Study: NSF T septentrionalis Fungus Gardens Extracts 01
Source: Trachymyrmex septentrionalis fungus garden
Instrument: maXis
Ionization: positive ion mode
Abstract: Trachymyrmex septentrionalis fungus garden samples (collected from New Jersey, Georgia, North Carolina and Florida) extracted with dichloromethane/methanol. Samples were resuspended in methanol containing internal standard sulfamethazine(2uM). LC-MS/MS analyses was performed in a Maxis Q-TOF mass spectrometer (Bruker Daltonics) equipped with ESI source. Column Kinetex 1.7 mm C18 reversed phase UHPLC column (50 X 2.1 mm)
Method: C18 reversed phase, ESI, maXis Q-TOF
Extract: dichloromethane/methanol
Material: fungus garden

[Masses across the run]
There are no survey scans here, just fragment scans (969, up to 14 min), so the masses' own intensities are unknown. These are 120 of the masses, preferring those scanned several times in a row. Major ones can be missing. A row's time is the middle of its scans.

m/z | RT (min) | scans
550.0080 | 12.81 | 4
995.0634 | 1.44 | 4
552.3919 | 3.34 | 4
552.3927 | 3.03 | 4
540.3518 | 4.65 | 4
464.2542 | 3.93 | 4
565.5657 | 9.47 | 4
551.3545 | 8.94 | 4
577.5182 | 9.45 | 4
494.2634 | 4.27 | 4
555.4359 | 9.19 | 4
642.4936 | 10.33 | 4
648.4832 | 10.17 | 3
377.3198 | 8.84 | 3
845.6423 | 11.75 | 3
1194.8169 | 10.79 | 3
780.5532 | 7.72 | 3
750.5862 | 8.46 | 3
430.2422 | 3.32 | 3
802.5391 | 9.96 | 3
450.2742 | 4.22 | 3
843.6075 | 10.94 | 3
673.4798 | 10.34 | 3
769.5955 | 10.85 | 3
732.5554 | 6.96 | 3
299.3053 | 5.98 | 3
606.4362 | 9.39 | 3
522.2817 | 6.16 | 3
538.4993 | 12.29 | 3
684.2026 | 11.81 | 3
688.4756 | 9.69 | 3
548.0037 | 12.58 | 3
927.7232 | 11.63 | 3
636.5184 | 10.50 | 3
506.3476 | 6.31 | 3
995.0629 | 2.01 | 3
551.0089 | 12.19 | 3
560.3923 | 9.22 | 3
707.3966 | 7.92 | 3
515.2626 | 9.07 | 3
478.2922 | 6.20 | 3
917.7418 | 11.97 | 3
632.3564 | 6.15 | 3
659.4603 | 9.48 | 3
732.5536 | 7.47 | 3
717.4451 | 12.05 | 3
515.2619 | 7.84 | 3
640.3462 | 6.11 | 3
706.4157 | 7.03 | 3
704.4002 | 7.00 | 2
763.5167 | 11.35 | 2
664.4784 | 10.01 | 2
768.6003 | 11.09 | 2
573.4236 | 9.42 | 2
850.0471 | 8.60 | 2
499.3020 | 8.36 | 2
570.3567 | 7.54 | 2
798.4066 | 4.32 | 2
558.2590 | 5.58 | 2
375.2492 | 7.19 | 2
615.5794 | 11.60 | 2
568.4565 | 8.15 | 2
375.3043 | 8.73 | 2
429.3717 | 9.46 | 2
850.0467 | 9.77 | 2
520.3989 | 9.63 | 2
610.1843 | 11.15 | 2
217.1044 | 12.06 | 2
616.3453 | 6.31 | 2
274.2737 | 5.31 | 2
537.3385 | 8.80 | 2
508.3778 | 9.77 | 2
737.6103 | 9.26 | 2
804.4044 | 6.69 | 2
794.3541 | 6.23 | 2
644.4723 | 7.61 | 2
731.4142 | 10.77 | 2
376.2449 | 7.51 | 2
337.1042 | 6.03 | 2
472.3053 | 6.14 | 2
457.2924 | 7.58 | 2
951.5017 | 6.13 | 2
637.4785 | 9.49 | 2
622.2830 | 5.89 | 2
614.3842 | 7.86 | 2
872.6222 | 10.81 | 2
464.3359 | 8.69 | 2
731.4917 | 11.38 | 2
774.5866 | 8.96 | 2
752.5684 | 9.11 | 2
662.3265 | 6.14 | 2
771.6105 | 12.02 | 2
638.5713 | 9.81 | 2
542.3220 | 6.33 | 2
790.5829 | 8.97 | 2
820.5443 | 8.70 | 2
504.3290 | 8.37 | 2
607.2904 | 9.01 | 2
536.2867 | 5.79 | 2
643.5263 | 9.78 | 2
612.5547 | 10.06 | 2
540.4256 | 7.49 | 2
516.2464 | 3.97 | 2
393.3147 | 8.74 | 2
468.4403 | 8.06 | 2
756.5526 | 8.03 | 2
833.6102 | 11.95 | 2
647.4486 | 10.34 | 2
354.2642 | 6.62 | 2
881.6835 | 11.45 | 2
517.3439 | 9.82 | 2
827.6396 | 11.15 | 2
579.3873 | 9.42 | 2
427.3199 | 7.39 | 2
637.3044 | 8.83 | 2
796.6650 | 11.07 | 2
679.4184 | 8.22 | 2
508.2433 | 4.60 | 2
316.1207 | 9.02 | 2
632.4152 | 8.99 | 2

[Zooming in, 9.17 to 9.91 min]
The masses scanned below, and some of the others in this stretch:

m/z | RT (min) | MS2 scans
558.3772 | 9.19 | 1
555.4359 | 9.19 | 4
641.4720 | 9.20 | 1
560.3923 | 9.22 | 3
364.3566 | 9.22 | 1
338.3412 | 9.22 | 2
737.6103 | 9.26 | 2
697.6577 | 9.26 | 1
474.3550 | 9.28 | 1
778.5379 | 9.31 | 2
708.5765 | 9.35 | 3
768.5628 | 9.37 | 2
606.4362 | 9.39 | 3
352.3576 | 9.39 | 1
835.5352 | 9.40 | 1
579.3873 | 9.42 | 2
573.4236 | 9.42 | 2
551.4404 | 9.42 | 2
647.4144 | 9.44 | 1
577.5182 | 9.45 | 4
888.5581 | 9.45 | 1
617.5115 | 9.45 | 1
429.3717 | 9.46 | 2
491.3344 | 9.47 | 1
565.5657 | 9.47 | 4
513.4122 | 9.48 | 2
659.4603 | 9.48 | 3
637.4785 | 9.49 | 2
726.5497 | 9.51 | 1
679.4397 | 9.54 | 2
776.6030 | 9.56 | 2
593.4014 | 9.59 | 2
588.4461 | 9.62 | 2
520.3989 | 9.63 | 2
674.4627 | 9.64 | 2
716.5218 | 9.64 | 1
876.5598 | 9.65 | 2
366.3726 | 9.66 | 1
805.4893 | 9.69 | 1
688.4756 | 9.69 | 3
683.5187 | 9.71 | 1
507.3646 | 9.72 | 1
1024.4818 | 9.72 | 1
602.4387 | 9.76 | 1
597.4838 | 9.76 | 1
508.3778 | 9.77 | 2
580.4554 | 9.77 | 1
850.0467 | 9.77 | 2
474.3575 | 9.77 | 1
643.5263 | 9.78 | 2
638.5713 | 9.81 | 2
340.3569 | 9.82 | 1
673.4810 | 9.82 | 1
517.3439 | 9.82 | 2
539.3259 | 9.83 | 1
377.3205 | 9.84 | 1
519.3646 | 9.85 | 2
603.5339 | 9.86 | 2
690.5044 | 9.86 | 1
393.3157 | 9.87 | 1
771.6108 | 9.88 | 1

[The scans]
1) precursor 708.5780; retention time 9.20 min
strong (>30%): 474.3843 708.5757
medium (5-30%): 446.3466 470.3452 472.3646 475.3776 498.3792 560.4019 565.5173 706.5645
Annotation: Best ion formula, uncertain: C42H78NO7+.

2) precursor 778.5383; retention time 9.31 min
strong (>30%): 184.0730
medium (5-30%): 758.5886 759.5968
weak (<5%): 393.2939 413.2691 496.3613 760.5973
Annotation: Fragments are those of a phosphatidylcholine. Mass fits PC 36:6, C44H76NO8P, as [M+H]+.
Fragment ions:
  184.0730 C5H15NO4P+

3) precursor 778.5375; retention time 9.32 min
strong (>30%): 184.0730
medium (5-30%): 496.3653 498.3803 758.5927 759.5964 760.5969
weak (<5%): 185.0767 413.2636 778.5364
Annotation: [M+H]+ of PC 36:6, C44H76NO8P (rule-based lipid annotation).
Fragment ions:
  184.0730 C5H15NO4P+
  778.5364 C44H77NO8P+ (precursor)

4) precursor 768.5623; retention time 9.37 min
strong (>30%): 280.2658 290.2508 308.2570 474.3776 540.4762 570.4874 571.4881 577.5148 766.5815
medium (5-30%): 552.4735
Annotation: Best ion formula, uncertain: C43H78NO10+. Confidence 0.81.
Fragment ions:
  308.2570 C19H34NO2+
  474.3776 C26H52NO6+
  540.4762 C36H62NO2+
  570.4874 C37H64NO3+

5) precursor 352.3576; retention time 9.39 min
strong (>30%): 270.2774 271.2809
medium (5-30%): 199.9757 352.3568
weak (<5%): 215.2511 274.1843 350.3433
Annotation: Best ion formula, uncertain: C23H46NO+. This scan alone may not settle the call.

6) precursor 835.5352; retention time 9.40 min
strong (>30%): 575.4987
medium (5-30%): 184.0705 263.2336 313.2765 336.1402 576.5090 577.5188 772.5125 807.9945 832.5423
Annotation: Best ion formula, uncertain: C43H80O13P+. This scan alone may not settle the call.

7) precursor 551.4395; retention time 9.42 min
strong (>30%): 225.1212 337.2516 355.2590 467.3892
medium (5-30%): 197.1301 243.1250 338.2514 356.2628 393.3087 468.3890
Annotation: Best ion formula, uncertain: C32H59N2O5+. This scan alone may not settle the call.

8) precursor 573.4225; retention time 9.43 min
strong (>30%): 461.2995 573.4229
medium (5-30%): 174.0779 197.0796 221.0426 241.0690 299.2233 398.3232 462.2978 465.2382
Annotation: Best ion formula, uncertain: C32H58N2NaO5+. Another ion of the same compound would help confirm this.

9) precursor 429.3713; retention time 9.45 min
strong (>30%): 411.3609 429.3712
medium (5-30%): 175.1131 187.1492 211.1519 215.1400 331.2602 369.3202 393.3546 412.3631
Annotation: Best ion formula, uncertain: C29H49O2+.

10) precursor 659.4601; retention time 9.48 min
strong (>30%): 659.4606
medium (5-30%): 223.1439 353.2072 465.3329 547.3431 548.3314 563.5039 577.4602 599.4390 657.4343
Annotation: Best ion formula, uncertain: C36H64N2NaO7+. This scan alone may not settle the call.

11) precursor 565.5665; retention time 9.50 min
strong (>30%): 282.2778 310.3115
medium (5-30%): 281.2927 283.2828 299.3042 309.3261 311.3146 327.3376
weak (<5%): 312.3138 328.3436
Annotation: Likely N-[2-(hexadecanoylamino)ethyl]octadecanamide, CCCCCCCCCCCCCCCCCC(=O)NCCNC(=O)CCCCCCCCCCCCCCC or a close isomer (C36H72N2O2, [M+H]+). Confidence 0.73. Class: Fatty Acyls.
Fragment ions:
  282.2778 C18H36NO+
  299.3042 C18H39N2O+
  309.3261 C20H41N2+
  310.3115 C20H40NO+
  327.3376 C20H43N2O+

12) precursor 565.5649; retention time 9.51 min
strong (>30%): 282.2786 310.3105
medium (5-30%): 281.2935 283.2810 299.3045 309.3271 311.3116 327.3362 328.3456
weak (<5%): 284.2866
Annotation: Likely N-[2-(hexadecanoylamino)ethyl]octadecanamide, CCCCCCCCCCCCCCCCCC(=O)NCCNC(=O)CCCCCCCCCCCCCCC or a close isomer (C36H72N2O2, [M+H]+). Confidence 0.73. Class: Fatty Acyls.
Fragment ions:
  281.2935 C18H37N2+
  282.2786 C18H36NO+
  299.3045 C18H39N2O+
  309.3271 C20H41N2+
  310.3105 C20H40NO+
  327.3362 C20H43N2O+

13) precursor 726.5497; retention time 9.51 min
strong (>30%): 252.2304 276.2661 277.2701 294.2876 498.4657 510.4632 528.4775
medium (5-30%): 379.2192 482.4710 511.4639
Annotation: Composition C41H76NO9+; not identified further. This scan alone may not settle the call.

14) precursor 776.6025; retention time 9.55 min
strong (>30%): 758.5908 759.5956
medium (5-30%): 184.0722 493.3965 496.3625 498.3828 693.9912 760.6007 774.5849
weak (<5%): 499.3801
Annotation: Ion C46H82NO8+, likely [M+H]+ of C46H81NO8; structure open. Confidence 0.84. Class: Glycerolipids.
Fragment ions:
  496.3625 C28H50NO6+
  499.3801 C32H51O4+
  758.5908 C46H80NO7+ (H2O lost)

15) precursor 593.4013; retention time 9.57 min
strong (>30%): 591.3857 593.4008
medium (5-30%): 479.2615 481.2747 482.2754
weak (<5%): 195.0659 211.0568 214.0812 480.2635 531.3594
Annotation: Best ion formula, uncertain: C32H58NaO8+. Confidence 0.57.
Structure candidates for C32H58O8 [M+Na]+, most likely first:
  tris(2-ethylhexyl) 2-acetyloxypropane-1,2,3-tricarboxylate, CCCCC(CC)COC(=O)CC(CC(=O)OCC(CC)CCCC)(OC(C)=O)C(=O)OCC(CC)CCCC, p=45%
  something else, p=55%
Fragment ions:
  195.0659 C10H11O4+
  211.0568 C8H12NaO5+
  479.2615 C24H40NaO8+
  481.2747 C24H42NaO8+
  593.4008 C32H58NaO8+ (precursor)

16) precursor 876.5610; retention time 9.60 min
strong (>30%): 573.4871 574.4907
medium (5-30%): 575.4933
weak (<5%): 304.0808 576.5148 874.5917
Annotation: Probably PI 36:4, C45H79O13P, as [M+NH4]+. This scan alone may not settle the call. Confidence 0.70.
Fragment ions:
  573.4871 C37H65O4+

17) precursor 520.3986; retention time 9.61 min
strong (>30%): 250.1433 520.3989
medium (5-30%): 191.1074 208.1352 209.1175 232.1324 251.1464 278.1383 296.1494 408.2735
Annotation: Best ion formula, uncertain: C31H54NO5+. This scan alone may not settle the call. Confidence 0.76.
Fragment ions:
  191.1074 C12H15O2+
  209.1175 C12H17O3+
  232.1324 C14H18NO2+
  250.1433 C14H20NO3+
  278.1383 C15H20NO4+
  296.1494 C15H22NO5+
  408.2735 C23H38NO5+
  520.3989 C31H54NO5+ (precursor)

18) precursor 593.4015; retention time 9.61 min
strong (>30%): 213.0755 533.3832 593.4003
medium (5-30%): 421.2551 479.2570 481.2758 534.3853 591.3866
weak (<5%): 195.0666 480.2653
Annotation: Tentatively tris(2-ethylhexyl) 2-acetyloxypropane-1,2,3-tricarboxylate, CCCCC(CC)COC(=O)CC(CC(=O)OCC(CC)CCCC)(OC(C)=O)C(=O)OCC(CC)CCCC (C32H58O8, [M+Na]+). Confidence 0.56. Class: Carboxylic acids and derivatives.
Structure candidates for C32H58O8 [M+Na]+, most likely first:
  tris(2-ethylhexyl) 2-acetyloxypropane-1,2,3-tricarboxylate, CCCCC(CC)COC(=O)CC(CC(=O)OCC(CC)CCCC)(OC(C)=O)C(=O)OCC(CC)CCCC, p=56%
  CC(=O)OC(CC(=O)OCCCCCC(C)C)(CC(=O)OCCCCCC(C)C)C(=O)OCCCCCC(C)C, p=6%
  something else, p=38%
Fragment ions:
  213.0755 C10H13O5+
  421.2551 C22H38NaO6+
  481.2758 C24H42NaO8+
  593.4003 C32H58NaO8+ (precursor)

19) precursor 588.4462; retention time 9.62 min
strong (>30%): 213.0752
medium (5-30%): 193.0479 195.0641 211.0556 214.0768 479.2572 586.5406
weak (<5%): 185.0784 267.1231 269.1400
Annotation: Appears at about the same time as scan 18, and together they fit one molecule, C32H58O8, as [M+Na]+ there and [M+NH4]+ here. So this ion is probably C32H62NO8+.
Fragment ions:
  195.0641 C10H11O4+
  213.0752 C10H13O5+
  267.1231 C14H19O5+

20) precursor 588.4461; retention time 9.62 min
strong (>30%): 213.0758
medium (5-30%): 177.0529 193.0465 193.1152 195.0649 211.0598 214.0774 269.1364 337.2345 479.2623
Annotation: Appears at about the same time as scan 18, and the two masses fit one molecule, C32H58O8, as [M+Na]+ there and [M+NH4]+ here. So this ion is probably C32H62NO8+.
Fragment ions:
  195.0649 C10H11O4+
  211.0598 C10H11O5+
  213.0758 C10H13O5+

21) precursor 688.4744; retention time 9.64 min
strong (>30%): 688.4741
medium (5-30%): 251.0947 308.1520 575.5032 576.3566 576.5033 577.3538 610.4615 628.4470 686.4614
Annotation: Best ion formula, uncertain: C38H67NNaO8+. This scan alone may not settle the call.

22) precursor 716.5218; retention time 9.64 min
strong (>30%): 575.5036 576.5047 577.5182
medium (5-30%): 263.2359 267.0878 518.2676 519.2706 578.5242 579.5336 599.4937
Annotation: PE 34:2, C39H74NO8P, [M+H]+; phosphatidylethanolamine by its class-specific fragments.
Fragment ions:
  263.2359 C18H31O+
  575.5036 C37H67O4+
  577.5182 C37H69O4+
  579.5336 C37H71O4+

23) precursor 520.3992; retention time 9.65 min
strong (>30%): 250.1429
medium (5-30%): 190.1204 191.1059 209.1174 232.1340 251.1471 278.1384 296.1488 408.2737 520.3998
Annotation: Best ion formula, uncertain: C31H54NO5+. This scan alone may not settle the call. Confidence 0.74.
Fragment ions:
  191.1059 C12H15O2+
  209.1174 C12H17O3+
  232.1340 C14H18NO2+
  250.1429 C14H20NO3+
  278.1384 C15H20NO4+
  296.1488 C15H22NO5+
  408.2737 C23H38NO5+
  520.3998 C31H54NO5+ (precursor)

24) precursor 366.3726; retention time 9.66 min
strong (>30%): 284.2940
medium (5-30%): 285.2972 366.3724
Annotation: Tentatively N-cyclohexyloctadecanamide, CCCCCCCCCCCCCCCCCC(=O)NC1CCCCC1 or a related isomer (C24H47NO, [M+H]+). Confidence 0.66.
Fragment ions:
  284.2940 C18H38NO+ (C6H10 lost)
  366.3724 C24H48NO+ (precursor)

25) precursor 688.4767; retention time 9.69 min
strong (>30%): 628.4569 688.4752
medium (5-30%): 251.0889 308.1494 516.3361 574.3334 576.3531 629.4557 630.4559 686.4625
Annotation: Best ion formula, uncertain: C38H67NNaO8+. This scan alone may not settle the call. Confidence 0.73.
Fragment ions:
  251.0889 C11H16NaO5+
  308.1494 C16H22NO5+
  574.3334 C30H49NNaO8+
  688.4752 C38H67NNaO8+ (precursor)

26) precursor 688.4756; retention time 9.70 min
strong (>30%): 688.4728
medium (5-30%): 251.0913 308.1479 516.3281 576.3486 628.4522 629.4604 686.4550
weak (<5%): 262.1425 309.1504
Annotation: Best ion formula, uncertain: C38H67NNaO8+. This scan alone may not settle the call. Confidence 0.78.
Fragment ions:
  251.0913 C13H15O5+
  262.1425 C15H20NO3+
  516.3281 C28H47NNaO6+
  576.3486 C30H51NNaO8+
  628.4522 C36H63NNaO6+ (C2H4O2 lost)
  629.4604 C36H64NNaO6+•
  688.4728 C38H67NNaO8+ (precursor)

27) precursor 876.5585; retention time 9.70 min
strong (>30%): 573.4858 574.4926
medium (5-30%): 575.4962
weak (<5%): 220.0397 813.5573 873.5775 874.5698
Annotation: Best ion formula, uncertain: C45H83NO13P+. This scan alone may not settle the call. Confidence 0.73.
Fragment ions:
  573.4858 C37H65O4+
  574.4926 C33H69NO4P+

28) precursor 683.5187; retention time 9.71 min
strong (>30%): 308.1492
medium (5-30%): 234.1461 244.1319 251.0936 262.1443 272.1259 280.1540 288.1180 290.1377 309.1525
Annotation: Best ion formula, uncertain: C38H71N2O8+. Another ion of the same compound would help confirm this. Confidence 0.65.
Fragment ions:
  244.1319 C15H18NO2+
  251.0936 C16H13NO2+•
  262.1443 C15H20NO3+
  280.1540 C15H22NO4+
  290.1377 C16H20NO4+
  308.1492 C16H22NO5+

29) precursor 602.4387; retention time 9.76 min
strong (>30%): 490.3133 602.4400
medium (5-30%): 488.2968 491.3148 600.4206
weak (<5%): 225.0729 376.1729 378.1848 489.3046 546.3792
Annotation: Best ion formula, uncertain: C34H61NNaO6+. This scan alone may not settle the call. Confidence 0.80.
Fragment ions:
  225.0729 C9H14NaO5+
  376.1729 C18H27NNaO6+
  488.2968 C26H43NNaO6+
  490.3133 C26H45NNaO6+
  602.4400 C34H61NNaO6+ (precursor)

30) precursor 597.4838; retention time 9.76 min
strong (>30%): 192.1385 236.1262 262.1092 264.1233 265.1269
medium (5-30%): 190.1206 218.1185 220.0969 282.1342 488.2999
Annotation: Best ion formula, uncertain: C34H65N2O6+. Another ion of the same compound would help confirm this. Confidence 0.75.
Fragment ions:
  192.1385 C12H18NO+
  220.0969 C12H14NO3+
  264.1233 C14H18NO4+
  282.1342 C14H20NO5+

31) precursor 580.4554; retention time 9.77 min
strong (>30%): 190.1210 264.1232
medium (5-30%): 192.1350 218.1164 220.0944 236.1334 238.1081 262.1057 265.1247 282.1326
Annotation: Best ion formula, uncertain: C34H62NO6+. Another ion of the same compound would help confirm this. Confidence 0.70.
Fragment ions:
  218.1164 C13H16NO2+
  238.1081 C12H16NO4+
  264.1232 C14H18NO4+
  282.1326 C14H20NO5+

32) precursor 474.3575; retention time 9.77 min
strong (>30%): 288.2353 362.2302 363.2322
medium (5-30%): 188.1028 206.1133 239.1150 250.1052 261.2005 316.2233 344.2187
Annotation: Best ion formula, uncertain: C29H48NO4+. This scan alone may not settle the call. Much of the strong signal is not assigned to this ion.

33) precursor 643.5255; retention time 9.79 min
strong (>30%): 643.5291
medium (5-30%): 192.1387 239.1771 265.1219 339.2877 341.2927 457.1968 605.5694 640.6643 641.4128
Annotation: Best ion formula, uncertain: C41H71O5+. This scan alone may not settle the call.

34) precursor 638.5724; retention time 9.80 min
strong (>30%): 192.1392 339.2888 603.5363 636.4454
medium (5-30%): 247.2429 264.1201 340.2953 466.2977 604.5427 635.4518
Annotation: Fragments are those of a diacylglycerol. Mass fits DG 18:1_18:1, C39H72O5, as [M+NH4]+. Chain lengths come from the fragments; sn-positions and double-bond positions are open.
Fragment ions:
  247.2429 C18H31+
  339.2888 C21H39O3+
  603.5363 C39H71O4+ (H2O + NH3 lost)

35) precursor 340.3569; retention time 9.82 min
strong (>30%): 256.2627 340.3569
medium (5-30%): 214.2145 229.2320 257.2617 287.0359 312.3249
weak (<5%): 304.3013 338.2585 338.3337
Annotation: Ion C22H46NO+, likely [M+H]+ of C22H45NO; structure open. This scan alone may not settle the call. Confidence 0.84.
Structure candidates for C22H45NO [M+H]+, most likely first:
  N-hexylhexadecanamide, CCCCCCCCCCCCCCCC(=O)NCCCCCC, p=43%
  something else, p=57%
Fragment ions:
  256.2627 C16H34NO+ (C6H12 lost)
  312.3249 C20H42NO+ (C2H4 lost)
  340.3569 C22H46NO+ (precursor)

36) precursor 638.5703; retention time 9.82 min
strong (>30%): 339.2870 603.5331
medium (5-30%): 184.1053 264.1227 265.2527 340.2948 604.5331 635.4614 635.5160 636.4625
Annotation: Lipid: DG 18:1_18:1 (C39H72O5, [M+NH4]+).
Fragment ions:
  265.2527 C18H33O+
  603.5331 C39H71O4+ (H2O + NH3 lost)

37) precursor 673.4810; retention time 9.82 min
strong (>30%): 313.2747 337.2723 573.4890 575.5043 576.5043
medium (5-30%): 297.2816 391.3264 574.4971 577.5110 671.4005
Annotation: Ion C37H70O8P+, likely [M+H]+ of C37H69O8P; structure open.

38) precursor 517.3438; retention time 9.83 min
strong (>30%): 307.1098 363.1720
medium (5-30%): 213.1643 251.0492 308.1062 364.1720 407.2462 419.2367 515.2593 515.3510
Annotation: Ion C31H50O4P+, likely [M+H]+ of C31H49O4P; structure open. Confidence 0.91. Class: Organic phosphoric acids and derivatives.
Structure candidates for C31H49O4P [M+H]+, most likely first:
  CC(C)OP(=O)(Oc1ccc(C(C)(C)C)cc1C(C)(C)C)Oc1ccc(C(C)(C)C)cc1C(C)(C)C (in silico), p=14%
  CCCOP(=O)(Oc1ccc(C(C)(C)C)cc1C(C)(C)C)Oc1ccc(C(C)(C)C)cc1C(C)(C)C (in silico), p=6%
  something else, p=80%
Fragment ions:
  213.1643 C16H21+
  307.1098 C16H20O4P+
  363.1720 C20H28O4P+

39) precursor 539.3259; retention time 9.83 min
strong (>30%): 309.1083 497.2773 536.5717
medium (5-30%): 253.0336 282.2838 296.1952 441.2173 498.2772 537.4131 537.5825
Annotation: Comes out with scan 38, and the two masses fit one molecule, C31H49O4P, as [M+H]+ there and [M+Na]+ here. So this ion is probably C31H49NaO4P+.

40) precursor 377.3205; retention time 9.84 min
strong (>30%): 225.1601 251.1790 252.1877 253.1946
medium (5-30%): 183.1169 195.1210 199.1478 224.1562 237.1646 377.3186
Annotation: Best ion formula, uncertain: C28H41+. Confidence 0.57.
Structure candidates for C28H44O2 [M+H-2H2O]+, most likely first:
  CC(C)C(C)C=CC(C)C1CCC2C3=C(C(O)CC21C)C1(C)CCC(O)CC1=CC3, p=9%
  5,6-Epoxyergosterol, CC(C)C(C)C=CC(C)C1CCC2C3=CC4OC45CC(O)CCC5(C)C3CCC21C, p=8%
  something else, p=83%
Fragment ions:
  183.1169 C14H15+
  199.1478 C15H19+
  224.1562 C17H20+•
  237.1646 C18H21+
  251.1790 C19H23+
  252.1877 C19H24+•
  253.1946 C19H25+
  377.3186 C28H41+ (precursor)

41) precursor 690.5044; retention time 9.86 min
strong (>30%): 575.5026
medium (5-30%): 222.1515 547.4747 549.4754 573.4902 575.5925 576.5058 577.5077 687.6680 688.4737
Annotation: Best ion formula, uncertain: C37H73NO8P+. Confidence 0.74. Class: Glycerophospholipids.

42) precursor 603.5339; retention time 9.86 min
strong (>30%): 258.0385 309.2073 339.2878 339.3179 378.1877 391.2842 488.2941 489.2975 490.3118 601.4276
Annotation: Best ion formula, uncertain: C39H71O4+.

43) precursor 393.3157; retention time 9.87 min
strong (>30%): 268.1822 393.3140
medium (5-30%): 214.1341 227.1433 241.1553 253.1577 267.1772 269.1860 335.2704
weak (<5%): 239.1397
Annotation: Ion C28H41O+, likely [M+H]+ of C28H40O; structure open. This scan alone may not settle the call. Confidence 0.78.
Structure candidates for C28H40O [M+H]+, most likely first:
  Ergosta-4,6,8(14),22-tetraen-3-one, CC(C)C(C)C=CC(C)C1CCC2=C3C=CC4=CC(=O)CCC4(C)C3CCC21C, p=22%
  C=C(C=CC(C)C1CCC2C3=CC=C4CCCCC4(C)C3CCC21C)C(C)C=O, p=5%
  CC(C)C(C)C=CC(C)C1C=CC2C3=C(CCC21C)C1(C)CCC(=O)CC1=CC3 (in silico), p=3%
  something else, p=70%
Fragment ions:
  227.1433 C16H19O+
  253.1577 C18H21O+
  268.1822 C19H24O+•
  393.3140 C28H41O+ (precursor)

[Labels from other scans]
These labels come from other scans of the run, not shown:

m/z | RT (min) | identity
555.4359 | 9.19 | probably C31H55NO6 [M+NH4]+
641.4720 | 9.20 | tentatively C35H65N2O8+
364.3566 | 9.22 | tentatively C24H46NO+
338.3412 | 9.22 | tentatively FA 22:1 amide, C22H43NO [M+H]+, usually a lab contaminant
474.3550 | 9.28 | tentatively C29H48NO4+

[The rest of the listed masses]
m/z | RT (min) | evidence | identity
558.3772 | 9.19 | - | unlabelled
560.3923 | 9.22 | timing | probably [M+Na]+ of the molecule that gives 555.4359 (C31H55NO6)
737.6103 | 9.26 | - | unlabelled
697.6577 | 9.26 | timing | probably [2M+Na]+ of the molecule that gives 338.3412 (tentatively FA 22:1 amide), usually a lab contaminant
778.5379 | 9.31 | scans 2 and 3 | PC 36:6, C44H76NO8P [M+H]+
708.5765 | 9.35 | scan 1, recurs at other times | tentatively C42H78NO7+ (perhaps background, or a peak's tail)
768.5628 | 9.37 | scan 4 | tentatively C43H78NO10+
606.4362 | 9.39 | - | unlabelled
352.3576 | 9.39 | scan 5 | tentatively C23H46NO+
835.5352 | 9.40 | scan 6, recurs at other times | tentatively C43H80O13P+ (perhaps background, or a peak's tail)
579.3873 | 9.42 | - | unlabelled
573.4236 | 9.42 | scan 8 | tentatively C32H58N2NaO5+
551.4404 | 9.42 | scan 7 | tentatively C32H59N2O5+
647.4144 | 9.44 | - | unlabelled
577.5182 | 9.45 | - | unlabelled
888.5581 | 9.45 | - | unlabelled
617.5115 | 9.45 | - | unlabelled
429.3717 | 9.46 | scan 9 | tentatively C29H49O2+
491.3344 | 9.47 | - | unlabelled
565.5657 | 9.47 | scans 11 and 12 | likely N-[2-(hexadecanoylamino)ethyl]octadecanamide or an isomer, C36H72N2O2 [M+H]+, usually a lab contaminant
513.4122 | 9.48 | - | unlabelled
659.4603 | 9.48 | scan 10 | tentatively C36H64N2NaO7+
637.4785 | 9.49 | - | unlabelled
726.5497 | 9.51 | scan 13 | probably C41H76NO9+
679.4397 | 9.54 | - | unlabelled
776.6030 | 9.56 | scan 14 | probably C46H81NO8 [M+H]+
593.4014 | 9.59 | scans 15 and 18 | tentatively tris(2-ethylhexyl) 2-acetyloxypropane-1,2,3-tricarboxylate, C32H58O8 [M+Na]+, usually a lab contaminant
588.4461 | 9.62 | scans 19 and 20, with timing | probably [M+NH4]+ of the molecule that gives 593.4014 (C32H58O8), usually a lab contaminant
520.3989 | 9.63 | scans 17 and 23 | tentatively C31H54NO5+
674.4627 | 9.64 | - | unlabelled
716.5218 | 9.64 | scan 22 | PE 34:2, C39H74NO8P [M+H]+
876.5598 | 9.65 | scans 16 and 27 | likely PI 36:4, C45H79O13P [M+NH4]+
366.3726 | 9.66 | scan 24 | tentatively N-cyclohexyloctadecanamide or an isomer, C24H47NO [M+H]+, usually a lab contaminant
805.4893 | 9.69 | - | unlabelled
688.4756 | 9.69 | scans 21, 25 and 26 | tentatively C38H67NNaO8+
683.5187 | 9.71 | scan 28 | tentatively C38H71N2O8+
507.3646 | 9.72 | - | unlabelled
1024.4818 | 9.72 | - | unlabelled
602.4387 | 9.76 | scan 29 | tentatively C34H61NNaO6+
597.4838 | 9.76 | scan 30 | tentatively C34H65N2O6+
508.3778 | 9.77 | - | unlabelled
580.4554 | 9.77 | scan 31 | tentatively C34H62NO6+
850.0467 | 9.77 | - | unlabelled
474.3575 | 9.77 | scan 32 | tentatively C29H48NO4+ (the spectrum may be mixed)
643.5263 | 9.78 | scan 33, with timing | tentatively C41H71O5+, though it may just be [M+Na]+ of the molecule that gives 638.5713 (DG 18:1_18:1)
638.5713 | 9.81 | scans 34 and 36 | DG 18:1_18:1, C39H72O5 [M+NH4]+
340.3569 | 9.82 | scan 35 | probably C22H45NO [M+H]+
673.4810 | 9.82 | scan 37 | probably C37H69O8P [M+H]+
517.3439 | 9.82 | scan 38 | probably C31H49O4P [M+H]+
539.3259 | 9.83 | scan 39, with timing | probably [M+Na]+ of the molecule that gives 517.3439 (C31H49O4P)
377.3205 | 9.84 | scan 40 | tentatively C28H41+
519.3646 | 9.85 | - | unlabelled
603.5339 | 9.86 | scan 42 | tentatively C39H71O4+
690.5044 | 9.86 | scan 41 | tentatively C37H73NO8P+
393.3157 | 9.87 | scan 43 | probably C28H40O [M+H]+
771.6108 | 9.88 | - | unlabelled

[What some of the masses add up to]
- At 9.19 min, 2 masses probably come from one molecule, C31H55NO6: 555.4359 [M+NH4]+ and 560.3923 [M+Na]+.
- At 9.22 min, 2 masses probably come from one molecule, tentatively FA 22:1 amide (C22H43NO), usually a lab contaminant: 338.3412 [M+H]+ and 697.6577 [2M+Na]+.
- At 9.59 min, 2 masses probably come from one molecule, tentatively tris(2-ethylhexyl) 2-acetyloxypropane-1,2,3-tricarboxylate (C32H58O8), usually a lab contaminant: 593.4014 [M+Na]+ and 588.4461 [M+NH4]+.
- At 9.82 min, 2 masses probably come from one molecule, C31H49O4P: 517.3439 [M+H]+ and 539.3259 [M+Na]+.